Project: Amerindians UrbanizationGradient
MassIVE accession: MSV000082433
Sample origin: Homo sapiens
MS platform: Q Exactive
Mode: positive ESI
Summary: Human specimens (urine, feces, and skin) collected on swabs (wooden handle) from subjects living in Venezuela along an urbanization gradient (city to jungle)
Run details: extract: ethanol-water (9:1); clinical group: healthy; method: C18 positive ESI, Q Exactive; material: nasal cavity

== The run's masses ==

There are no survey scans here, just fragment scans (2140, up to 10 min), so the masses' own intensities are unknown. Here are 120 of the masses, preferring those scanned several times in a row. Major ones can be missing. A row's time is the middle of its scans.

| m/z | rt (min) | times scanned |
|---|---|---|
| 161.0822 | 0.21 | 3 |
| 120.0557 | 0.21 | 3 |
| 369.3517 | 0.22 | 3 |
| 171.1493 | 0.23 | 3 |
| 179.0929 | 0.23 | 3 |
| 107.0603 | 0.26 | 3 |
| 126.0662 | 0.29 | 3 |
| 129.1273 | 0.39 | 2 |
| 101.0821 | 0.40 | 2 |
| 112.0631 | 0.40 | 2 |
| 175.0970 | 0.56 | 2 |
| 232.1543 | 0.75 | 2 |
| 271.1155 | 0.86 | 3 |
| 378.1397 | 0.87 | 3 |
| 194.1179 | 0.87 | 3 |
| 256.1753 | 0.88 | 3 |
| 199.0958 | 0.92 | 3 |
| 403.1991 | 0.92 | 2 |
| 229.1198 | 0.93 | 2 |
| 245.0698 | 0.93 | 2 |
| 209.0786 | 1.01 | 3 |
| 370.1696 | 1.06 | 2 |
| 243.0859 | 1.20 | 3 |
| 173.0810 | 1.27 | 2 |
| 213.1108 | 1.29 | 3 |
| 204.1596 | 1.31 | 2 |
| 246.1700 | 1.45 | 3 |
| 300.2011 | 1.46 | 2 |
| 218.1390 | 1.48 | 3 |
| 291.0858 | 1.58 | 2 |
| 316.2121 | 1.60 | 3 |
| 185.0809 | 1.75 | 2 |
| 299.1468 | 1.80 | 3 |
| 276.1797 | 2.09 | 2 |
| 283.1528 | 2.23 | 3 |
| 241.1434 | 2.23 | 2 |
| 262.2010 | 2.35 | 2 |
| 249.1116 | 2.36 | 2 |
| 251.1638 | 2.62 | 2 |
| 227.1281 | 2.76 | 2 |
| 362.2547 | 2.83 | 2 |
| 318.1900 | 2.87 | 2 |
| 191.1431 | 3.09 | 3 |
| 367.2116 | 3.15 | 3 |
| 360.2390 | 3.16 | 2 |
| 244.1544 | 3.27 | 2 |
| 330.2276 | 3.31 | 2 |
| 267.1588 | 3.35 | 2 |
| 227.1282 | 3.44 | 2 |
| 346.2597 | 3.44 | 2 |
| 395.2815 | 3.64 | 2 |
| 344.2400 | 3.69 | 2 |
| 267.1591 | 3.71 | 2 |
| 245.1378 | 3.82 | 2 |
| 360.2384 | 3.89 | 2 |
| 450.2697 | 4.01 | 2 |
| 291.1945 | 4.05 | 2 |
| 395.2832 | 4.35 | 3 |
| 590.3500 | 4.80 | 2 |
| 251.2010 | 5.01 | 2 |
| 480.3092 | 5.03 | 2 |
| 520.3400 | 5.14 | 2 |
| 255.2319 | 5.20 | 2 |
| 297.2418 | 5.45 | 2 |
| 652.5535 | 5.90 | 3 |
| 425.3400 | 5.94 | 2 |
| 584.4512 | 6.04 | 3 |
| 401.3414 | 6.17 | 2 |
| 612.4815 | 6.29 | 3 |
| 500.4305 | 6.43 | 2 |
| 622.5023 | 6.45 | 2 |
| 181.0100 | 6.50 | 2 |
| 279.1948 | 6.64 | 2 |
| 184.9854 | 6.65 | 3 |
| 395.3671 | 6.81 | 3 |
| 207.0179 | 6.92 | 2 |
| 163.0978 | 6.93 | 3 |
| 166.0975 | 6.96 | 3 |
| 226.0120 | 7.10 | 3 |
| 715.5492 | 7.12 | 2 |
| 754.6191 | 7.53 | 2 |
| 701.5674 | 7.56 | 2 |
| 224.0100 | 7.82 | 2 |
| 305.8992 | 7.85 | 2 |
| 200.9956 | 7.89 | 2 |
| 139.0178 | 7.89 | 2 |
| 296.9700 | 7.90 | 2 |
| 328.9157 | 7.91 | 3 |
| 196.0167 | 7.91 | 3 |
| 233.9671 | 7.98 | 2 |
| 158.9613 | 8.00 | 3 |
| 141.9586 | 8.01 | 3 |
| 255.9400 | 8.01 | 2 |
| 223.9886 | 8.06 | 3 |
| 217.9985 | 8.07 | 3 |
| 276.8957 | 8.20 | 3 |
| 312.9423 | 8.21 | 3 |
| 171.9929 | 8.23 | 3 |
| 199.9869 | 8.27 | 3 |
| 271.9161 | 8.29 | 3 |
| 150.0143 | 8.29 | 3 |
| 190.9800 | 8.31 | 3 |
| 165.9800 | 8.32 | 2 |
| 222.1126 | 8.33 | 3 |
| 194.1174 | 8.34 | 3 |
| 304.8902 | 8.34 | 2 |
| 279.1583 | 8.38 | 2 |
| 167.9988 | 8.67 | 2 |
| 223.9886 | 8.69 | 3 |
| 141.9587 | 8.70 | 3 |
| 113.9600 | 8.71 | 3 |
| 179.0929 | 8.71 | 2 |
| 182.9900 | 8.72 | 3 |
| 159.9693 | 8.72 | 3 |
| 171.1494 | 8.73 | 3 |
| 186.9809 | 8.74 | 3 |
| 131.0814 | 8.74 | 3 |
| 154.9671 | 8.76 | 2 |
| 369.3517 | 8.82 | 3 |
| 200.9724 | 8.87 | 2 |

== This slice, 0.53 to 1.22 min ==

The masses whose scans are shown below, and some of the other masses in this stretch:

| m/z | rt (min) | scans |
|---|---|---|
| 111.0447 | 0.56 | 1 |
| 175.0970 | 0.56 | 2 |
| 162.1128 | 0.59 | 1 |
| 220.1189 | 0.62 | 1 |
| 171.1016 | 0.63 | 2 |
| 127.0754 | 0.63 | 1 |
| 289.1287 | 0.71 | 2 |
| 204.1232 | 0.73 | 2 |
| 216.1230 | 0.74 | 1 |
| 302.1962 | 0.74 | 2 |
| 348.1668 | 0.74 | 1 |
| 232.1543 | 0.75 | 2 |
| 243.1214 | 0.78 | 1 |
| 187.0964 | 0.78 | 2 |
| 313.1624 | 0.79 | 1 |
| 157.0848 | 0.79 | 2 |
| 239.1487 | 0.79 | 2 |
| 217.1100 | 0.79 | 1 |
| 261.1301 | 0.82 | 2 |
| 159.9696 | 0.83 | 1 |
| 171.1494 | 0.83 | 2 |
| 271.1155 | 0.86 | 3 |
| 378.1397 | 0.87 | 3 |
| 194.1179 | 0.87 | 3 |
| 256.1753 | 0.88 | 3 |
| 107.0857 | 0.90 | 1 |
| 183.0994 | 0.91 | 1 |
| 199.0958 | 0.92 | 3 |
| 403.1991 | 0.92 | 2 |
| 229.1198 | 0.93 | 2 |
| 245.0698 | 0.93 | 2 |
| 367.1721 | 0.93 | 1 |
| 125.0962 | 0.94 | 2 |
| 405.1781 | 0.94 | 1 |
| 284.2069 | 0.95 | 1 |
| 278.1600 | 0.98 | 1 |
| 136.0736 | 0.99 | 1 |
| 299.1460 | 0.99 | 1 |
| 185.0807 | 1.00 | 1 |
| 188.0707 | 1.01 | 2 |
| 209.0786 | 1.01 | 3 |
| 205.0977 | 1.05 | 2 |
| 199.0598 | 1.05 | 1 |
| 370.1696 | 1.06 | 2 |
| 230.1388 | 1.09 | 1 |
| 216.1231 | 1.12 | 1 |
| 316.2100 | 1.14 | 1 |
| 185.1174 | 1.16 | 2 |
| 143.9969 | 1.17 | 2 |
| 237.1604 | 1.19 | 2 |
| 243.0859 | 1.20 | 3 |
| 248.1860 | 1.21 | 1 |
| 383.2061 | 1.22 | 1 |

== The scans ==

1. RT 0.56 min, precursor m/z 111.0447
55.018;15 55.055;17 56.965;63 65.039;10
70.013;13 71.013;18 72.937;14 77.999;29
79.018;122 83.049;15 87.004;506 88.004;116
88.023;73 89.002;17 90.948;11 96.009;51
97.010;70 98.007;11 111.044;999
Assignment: Ion formula C6H7O2+; adduct and structure open. A better scan would help confirm this.

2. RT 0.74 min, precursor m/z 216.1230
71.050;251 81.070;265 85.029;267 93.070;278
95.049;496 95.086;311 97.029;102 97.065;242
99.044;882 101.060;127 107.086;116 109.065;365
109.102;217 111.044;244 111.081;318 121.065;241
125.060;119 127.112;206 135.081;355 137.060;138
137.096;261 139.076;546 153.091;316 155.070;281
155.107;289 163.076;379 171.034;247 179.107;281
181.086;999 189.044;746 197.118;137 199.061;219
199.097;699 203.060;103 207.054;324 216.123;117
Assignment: Ion C10H18NO4+, likely [M+NH4]+ of C10H14O4; structure open. A better scan would help confirm this. Estimated probability 0.89.

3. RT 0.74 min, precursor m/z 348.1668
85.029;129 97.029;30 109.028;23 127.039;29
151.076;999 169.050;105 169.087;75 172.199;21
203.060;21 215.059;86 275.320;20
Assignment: Peaks explained: 151.076 C9H11O2+, 85.029 C4H5O2+. [M+NH4]+ of C15H22O8; a weak lead is COc1cc(CCO)ccc1OC1OC(CO)C(O)C(O)C1O or something close to it. Estimated probability 0.60.

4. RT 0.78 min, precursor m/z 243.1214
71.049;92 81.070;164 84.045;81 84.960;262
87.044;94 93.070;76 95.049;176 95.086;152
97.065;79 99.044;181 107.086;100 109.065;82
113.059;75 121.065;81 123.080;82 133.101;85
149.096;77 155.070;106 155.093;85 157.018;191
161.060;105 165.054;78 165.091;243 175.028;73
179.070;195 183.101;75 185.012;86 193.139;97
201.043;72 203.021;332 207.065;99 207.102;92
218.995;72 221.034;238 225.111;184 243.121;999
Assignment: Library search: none. No formula scored well. Neutral losses: H2O to 225.111, 2 H2O to 207.102, C2H4O2 to 183.101. Low-mass fragments fit 107.086 C8H11+, 99.044 C5H7O2+, 95.086 C7H11+, 95.049 C6H7O+, 81.070 C6H9+.

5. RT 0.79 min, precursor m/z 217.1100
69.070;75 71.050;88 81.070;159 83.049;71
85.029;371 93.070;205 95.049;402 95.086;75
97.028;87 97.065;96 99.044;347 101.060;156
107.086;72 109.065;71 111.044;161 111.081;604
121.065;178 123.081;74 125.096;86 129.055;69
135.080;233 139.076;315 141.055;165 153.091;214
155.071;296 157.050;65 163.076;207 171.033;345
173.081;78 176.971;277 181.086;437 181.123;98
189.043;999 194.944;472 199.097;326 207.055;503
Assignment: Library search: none. No formula scored well. Low-mass fragments fit 111.081 C7H11O+, 97.065 C6H9O+, 95.049 C6H7O+, 93.070 C7H9+, 81.070 C6H9+.

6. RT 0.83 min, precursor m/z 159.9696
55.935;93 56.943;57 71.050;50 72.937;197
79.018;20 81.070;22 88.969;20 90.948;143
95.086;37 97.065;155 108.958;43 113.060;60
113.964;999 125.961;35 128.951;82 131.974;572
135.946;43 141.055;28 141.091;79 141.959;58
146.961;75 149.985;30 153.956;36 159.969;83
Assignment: Reads as inorganic or metal-containing ion. Estimated probability 0.80.

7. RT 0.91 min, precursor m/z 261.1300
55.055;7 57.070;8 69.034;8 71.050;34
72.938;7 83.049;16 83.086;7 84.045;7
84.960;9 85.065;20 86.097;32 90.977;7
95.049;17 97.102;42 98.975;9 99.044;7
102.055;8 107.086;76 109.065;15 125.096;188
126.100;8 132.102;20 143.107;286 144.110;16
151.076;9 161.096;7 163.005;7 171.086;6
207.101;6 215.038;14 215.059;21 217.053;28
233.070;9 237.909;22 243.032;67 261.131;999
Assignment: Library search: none. No formula scored well. Low-mass fragments fit 107.086 C8H11+, 97.102 C7H13+, 95.049 C6H7O+, 85.065 C5H9O+, 71.050 C4H7O+.

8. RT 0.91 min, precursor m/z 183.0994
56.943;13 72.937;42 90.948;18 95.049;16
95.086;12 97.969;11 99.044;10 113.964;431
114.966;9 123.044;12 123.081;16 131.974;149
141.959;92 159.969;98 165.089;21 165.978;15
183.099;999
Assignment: Tentative composition C6H11N6O+. A better scan would help confirm this.

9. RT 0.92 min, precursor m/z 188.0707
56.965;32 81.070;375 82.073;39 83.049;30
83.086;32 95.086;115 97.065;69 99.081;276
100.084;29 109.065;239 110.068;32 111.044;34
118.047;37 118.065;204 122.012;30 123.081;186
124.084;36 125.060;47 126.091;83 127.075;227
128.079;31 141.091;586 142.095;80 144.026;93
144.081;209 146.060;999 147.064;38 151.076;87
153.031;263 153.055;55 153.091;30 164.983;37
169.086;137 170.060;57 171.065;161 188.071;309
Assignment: Peaks explained: 146.060 C9H8NO+, 144.081 C10H10N+. Ion formula C11H10NO2+; adduct and structure open.

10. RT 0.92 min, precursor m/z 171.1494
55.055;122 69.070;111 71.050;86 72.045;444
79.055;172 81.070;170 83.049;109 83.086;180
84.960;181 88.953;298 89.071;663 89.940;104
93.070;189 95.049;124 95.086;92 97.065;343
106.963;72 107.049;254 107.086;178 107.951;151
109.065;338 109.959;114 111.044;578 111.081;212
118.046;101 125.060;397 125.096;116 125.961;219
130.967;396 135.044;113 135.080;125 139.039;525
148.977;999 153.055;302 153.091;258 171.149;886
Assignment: Tentative composition C9H19N2O+. A better scan would help confirm this. Some main peaks are unassigned, so the spectrum may be mixed.

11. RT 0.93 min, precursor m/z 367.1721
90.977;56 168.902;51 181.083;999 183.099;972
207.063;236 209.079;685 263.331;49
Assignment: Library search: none. Tentative formulas, best first: C17H28NaO7+ 0.40.

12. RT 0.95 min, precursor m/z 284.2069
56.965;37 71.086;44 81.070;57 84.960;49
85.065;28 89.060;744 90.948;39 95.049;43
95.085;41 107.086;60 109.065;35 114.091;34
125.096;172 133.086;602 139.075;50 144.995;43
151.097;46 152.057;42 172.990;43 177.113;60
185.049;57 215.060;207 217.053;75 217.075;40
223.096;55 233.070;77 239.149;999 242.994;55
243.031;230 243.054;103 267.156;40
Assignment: Ion C12H30NO6+, likely [M+NH4]+ of C12H26O6; structure open. Estimated probability 0.83. Class: Organooxygen compounds.
Candidates for C12H26O6 [M+NH4]+, with the chance of each:
3,6,9,12,15-Pentaoxaheptadecan-1-ol, CCOCCOCCOCCOCCOCCO, p=30%
none of these, p=70%

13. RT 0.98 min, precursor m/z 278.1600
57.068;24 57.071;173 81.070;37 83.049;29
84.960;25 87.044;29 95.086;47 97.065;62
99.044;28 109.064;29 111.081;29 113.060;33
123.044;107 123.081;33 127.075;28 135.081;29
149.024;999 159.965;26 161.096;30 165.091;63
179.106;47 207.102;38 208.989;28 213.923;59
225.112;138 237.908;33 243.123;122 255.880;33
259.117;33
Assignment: Ion formula C12H24NO6+; adduct and structure open. A better scan would help confirm this. Estimated probability 0.94.

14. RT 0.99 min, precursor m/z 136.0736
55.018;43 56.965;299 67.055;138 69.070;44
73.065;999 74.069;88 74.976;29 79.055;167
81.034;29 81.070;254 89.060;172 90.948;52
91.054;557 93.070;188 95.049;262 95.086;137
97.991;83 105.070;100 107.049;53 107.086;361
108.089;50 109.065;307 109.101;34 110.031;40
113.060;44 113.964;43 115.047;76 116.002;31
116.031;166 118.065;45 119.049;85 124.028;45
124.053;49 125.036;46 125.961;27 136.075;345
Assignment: Ion formula C6H11NNaO+; adduct and structure open. Another ion of the same compound would help confirm this.

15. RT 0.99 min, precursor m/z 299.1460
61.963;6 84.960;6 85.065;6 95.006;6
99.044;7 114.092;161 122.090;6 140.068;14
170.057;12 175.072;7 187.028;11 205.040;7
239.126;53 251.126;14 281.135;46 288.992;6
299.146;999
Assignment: Tentative composition C13H24NaO6+. A better scan would help confirm this.

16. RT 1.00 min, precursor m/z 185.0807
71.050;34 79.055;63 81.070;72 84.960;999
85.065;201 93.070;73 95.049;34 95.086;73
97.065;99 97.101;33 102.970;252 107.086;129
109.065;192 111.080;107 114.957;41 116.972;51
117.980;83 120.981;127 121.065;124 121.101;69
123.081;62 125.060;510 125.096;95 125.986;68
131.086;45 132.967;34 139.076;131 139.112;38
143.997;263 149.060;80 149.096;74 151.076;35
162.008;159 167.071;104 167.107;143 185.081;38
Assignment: Assigned product ions: 139.076 C8H11O2+, 125.060 C7H9O2+, 121.065 C8H9O+, 109.065 C7H9O+, 107.086 C8H11+, 85.065 C5H9O+. Ion C9H13O4+, likely [M+H]+ of C9H12O4; structure open. Some main peaks are unassigned, so the spectrum may be mixed.

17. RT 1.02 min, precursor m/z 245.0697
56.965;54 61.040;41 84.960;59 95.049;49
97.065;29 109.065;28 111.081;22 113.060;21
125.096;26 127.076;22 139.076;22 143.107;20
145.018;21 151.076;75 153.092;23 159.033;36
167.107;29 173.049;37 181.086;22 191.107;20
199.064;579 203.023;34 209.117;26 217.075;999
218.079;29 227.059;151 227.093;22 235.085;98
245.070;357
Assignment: Reads as metal adduct ion. Estimated probability 0.85.

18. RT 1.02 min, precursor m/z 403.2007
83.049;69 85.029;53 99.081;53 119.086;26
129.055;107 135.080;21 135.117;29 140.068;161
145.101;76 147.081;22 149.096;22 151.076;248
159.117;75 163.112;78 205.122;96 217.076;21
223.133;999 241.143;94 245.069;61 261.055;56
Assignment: Tentative composition C17H31N4O5S+. Another ion of the same compound would help confirm this. Estimated probability 0.53.

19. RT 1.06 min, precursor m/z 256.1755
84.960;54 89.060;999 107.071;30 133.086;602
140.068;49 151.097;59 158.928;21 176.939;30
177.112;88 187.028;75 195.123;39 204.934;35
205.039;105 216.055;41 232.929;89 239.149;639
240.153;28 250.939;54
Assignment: Fragments: 239.149 C10H23O6+, 177.112 C8H17O4+, 151.097 C6H15O4+, 89.060 C4H9O2+. Likely pentaethylene glycol, OCCOCCOCCOCCOCCO (C10H22O6, [M+NH4]+). Estimated probability 0.89. Class: Organooxygen compounds.
Candidates for C10H22O6 [M+NH4]+, with the chance of each:
pentaethylene glycol, OCCOCCOCCOCCOCCO, p=89%
none of these, p=11%

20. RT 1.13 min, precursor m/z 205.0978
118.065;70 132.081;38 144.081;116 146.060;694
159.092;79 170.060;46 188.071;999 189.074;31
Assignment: The precursor loses H3N (ammonia) to 188.071. Putatively Tryptophan (C11H12N2O2, [M+H]+): NC(Cc1c[nH]c2ccccc12)C(=O)O Could also be O=C(O)CNCc1c[nH]c2ccccc12.

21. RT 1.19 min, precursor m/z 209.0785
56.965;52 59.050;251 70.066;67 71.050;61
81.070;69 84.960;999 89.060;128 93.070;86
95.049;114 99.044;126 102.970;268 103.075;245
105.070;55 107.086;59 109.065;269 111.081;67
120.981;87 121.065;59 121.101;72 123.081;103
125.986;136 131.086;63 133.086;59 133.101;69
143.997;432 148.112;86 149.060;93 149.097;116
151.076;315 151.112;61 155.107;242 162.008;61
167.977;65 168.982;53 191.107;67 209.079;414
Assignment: Ion formula C9H14NaO4+; adduct and structure open. Another ion of the same compound would help confirm this. Some main peaks are unassigned, so the spectrum may be mixed.

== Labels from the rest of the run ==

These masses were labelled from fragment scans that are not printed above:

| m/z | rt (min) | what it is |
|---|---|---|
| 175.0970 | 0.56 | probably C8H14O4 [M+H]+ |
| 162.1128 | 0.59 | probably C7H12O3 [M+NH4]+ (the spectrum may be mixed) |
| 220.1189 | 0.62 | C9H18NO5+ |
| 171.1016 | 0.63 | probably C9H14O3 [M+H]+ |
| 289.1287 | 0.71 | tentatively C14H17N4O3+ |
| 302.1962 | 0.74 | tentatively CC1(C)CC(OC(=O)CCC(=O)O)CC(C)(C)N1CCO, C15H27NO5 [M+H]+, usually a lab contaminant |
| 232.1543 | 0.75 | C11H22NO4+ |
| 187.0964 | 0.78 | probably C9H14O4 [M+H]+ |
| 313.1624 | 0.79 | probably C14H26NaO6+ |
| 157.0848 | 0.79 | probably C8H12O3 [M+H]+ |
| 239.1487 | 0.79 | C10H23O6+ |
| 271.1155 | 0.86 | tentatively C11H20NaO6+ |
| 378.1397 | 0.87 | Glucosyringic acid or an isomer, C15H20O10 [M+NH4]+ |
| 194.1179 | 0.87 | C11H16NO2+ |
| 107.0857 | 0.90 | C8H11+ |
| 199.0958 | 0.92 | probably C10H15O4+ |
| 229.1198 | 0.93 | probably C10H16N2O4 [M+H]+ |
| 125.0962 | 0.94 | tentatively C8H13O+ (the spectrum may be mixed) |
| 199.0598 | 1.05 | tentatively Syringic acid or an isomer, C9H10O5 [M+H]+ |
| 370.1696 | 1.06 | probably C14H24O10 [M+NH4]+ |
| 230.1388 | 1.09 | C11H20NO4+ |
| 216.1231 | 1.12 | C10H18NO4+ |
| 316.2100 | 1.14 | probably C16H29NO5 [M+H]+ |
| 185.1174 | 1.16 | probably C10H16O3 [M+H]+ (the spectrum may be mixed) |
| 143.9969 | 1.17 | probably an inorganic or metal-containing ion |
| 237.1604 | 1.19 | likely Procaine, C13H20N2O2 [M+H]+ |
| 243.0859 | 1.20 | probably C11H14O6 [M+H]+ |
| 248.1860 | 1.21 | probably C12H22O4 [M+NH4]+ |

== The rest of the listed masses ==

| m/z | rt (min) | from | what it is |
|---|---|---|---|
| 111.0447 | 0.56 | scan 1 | probably C6H7O2+ |
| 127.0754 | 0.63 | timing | probably [M+H-H2O]+ of the molecule that gives 162.1128 (C7H12O3) |
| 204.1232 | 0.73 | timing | probably [M+NH4]+ of the molecule that gives 187.0964 (C9H14O4) |
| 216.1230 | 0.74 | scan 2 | probably C10H14O4 [M+NH4]+ |
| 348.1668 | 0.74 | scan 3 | tentatively COc1cc(CCO)ccc1OC1OC(CO)C(O)C(O)C1O or an isomer, C15H22O8 [M+NH4]+ |
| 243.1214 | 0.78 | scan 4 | no label |
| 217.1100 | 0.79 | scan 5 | no label |
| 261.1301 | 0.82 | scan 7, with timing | probably [M+Na]+ of the molecule that gives 256.1753 (likely pentaethylene glycol), usually a lab contaminant |
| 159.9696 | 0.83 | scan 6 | probably an inorganic or metal-containing ion |
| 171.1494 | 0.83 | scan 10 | tentatively C9H19N2O+ (the spectrum may be mixed) |
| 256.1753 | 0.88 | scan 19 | likely pentaethylene glycol, C10H22O6 [M+NH4]+, usually a lab contaminant |
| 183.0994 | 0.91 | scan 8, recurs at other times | tentatively C6H11N6O+ (perhaps background, or a peak's tail) |
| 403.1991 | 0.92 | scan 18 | tentatively C17H31N4O5S+ |
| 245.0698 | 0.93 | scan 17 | probably a metal adduct ion |
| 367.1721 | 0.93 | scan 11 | no label |
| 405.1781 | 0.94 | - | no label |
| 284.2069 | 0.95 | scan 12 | probably C12H26O6 [M+NH4]+ |
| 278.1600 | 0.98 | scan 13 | probably C12H24NO6+ |
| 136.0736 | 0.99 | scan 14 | probably C6H11NNaO+ |
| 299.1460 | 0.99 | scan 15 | tentatively C13H24NaO6+ |
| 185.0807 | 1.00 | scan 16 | probably C9H12O4 [M+H]+ (the spectrum may be mixed) |
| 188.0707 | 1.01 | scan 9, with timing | probably [M+H-NH3]+ of the molecule that gives 205.0977 (putatively Tryptophan or an isomer) |
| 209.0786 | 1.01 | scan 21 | probably C9H14NaO4+ (the spectrum may be mixed) |
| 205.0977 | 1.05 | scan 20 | putatively Tryptophan or an isomer, C11H12N2O2 [M+H]+ |
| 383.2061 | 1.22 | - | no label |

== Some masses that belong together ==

- At 0.59 min, 2 masses probably come from one molecule, C7H12O3: 162.1128 [M+NH4]+ and 127.0754 [M+H-H2O]+.
- At 0.78 min, 2 masses probably come from one molecule, C9H14O4: 187.0964 [M+H]+ and 204.1232 [M+NH4]+.
- At 0.88 min, 2 masses probably come from one molecule, likely pentaethylene glycol (C10H22O6), usually a lab contaminant: 256.1753 [M+NH4]+ and 261.1301 [M+Na]+.
- At 1.05 min, 2 masses probably come from one molecule, putatively Tryptophan or an isomer (C11H12N2O2): 205.0977 [M+H]+ and 188.0707 [M+H-NH3]+.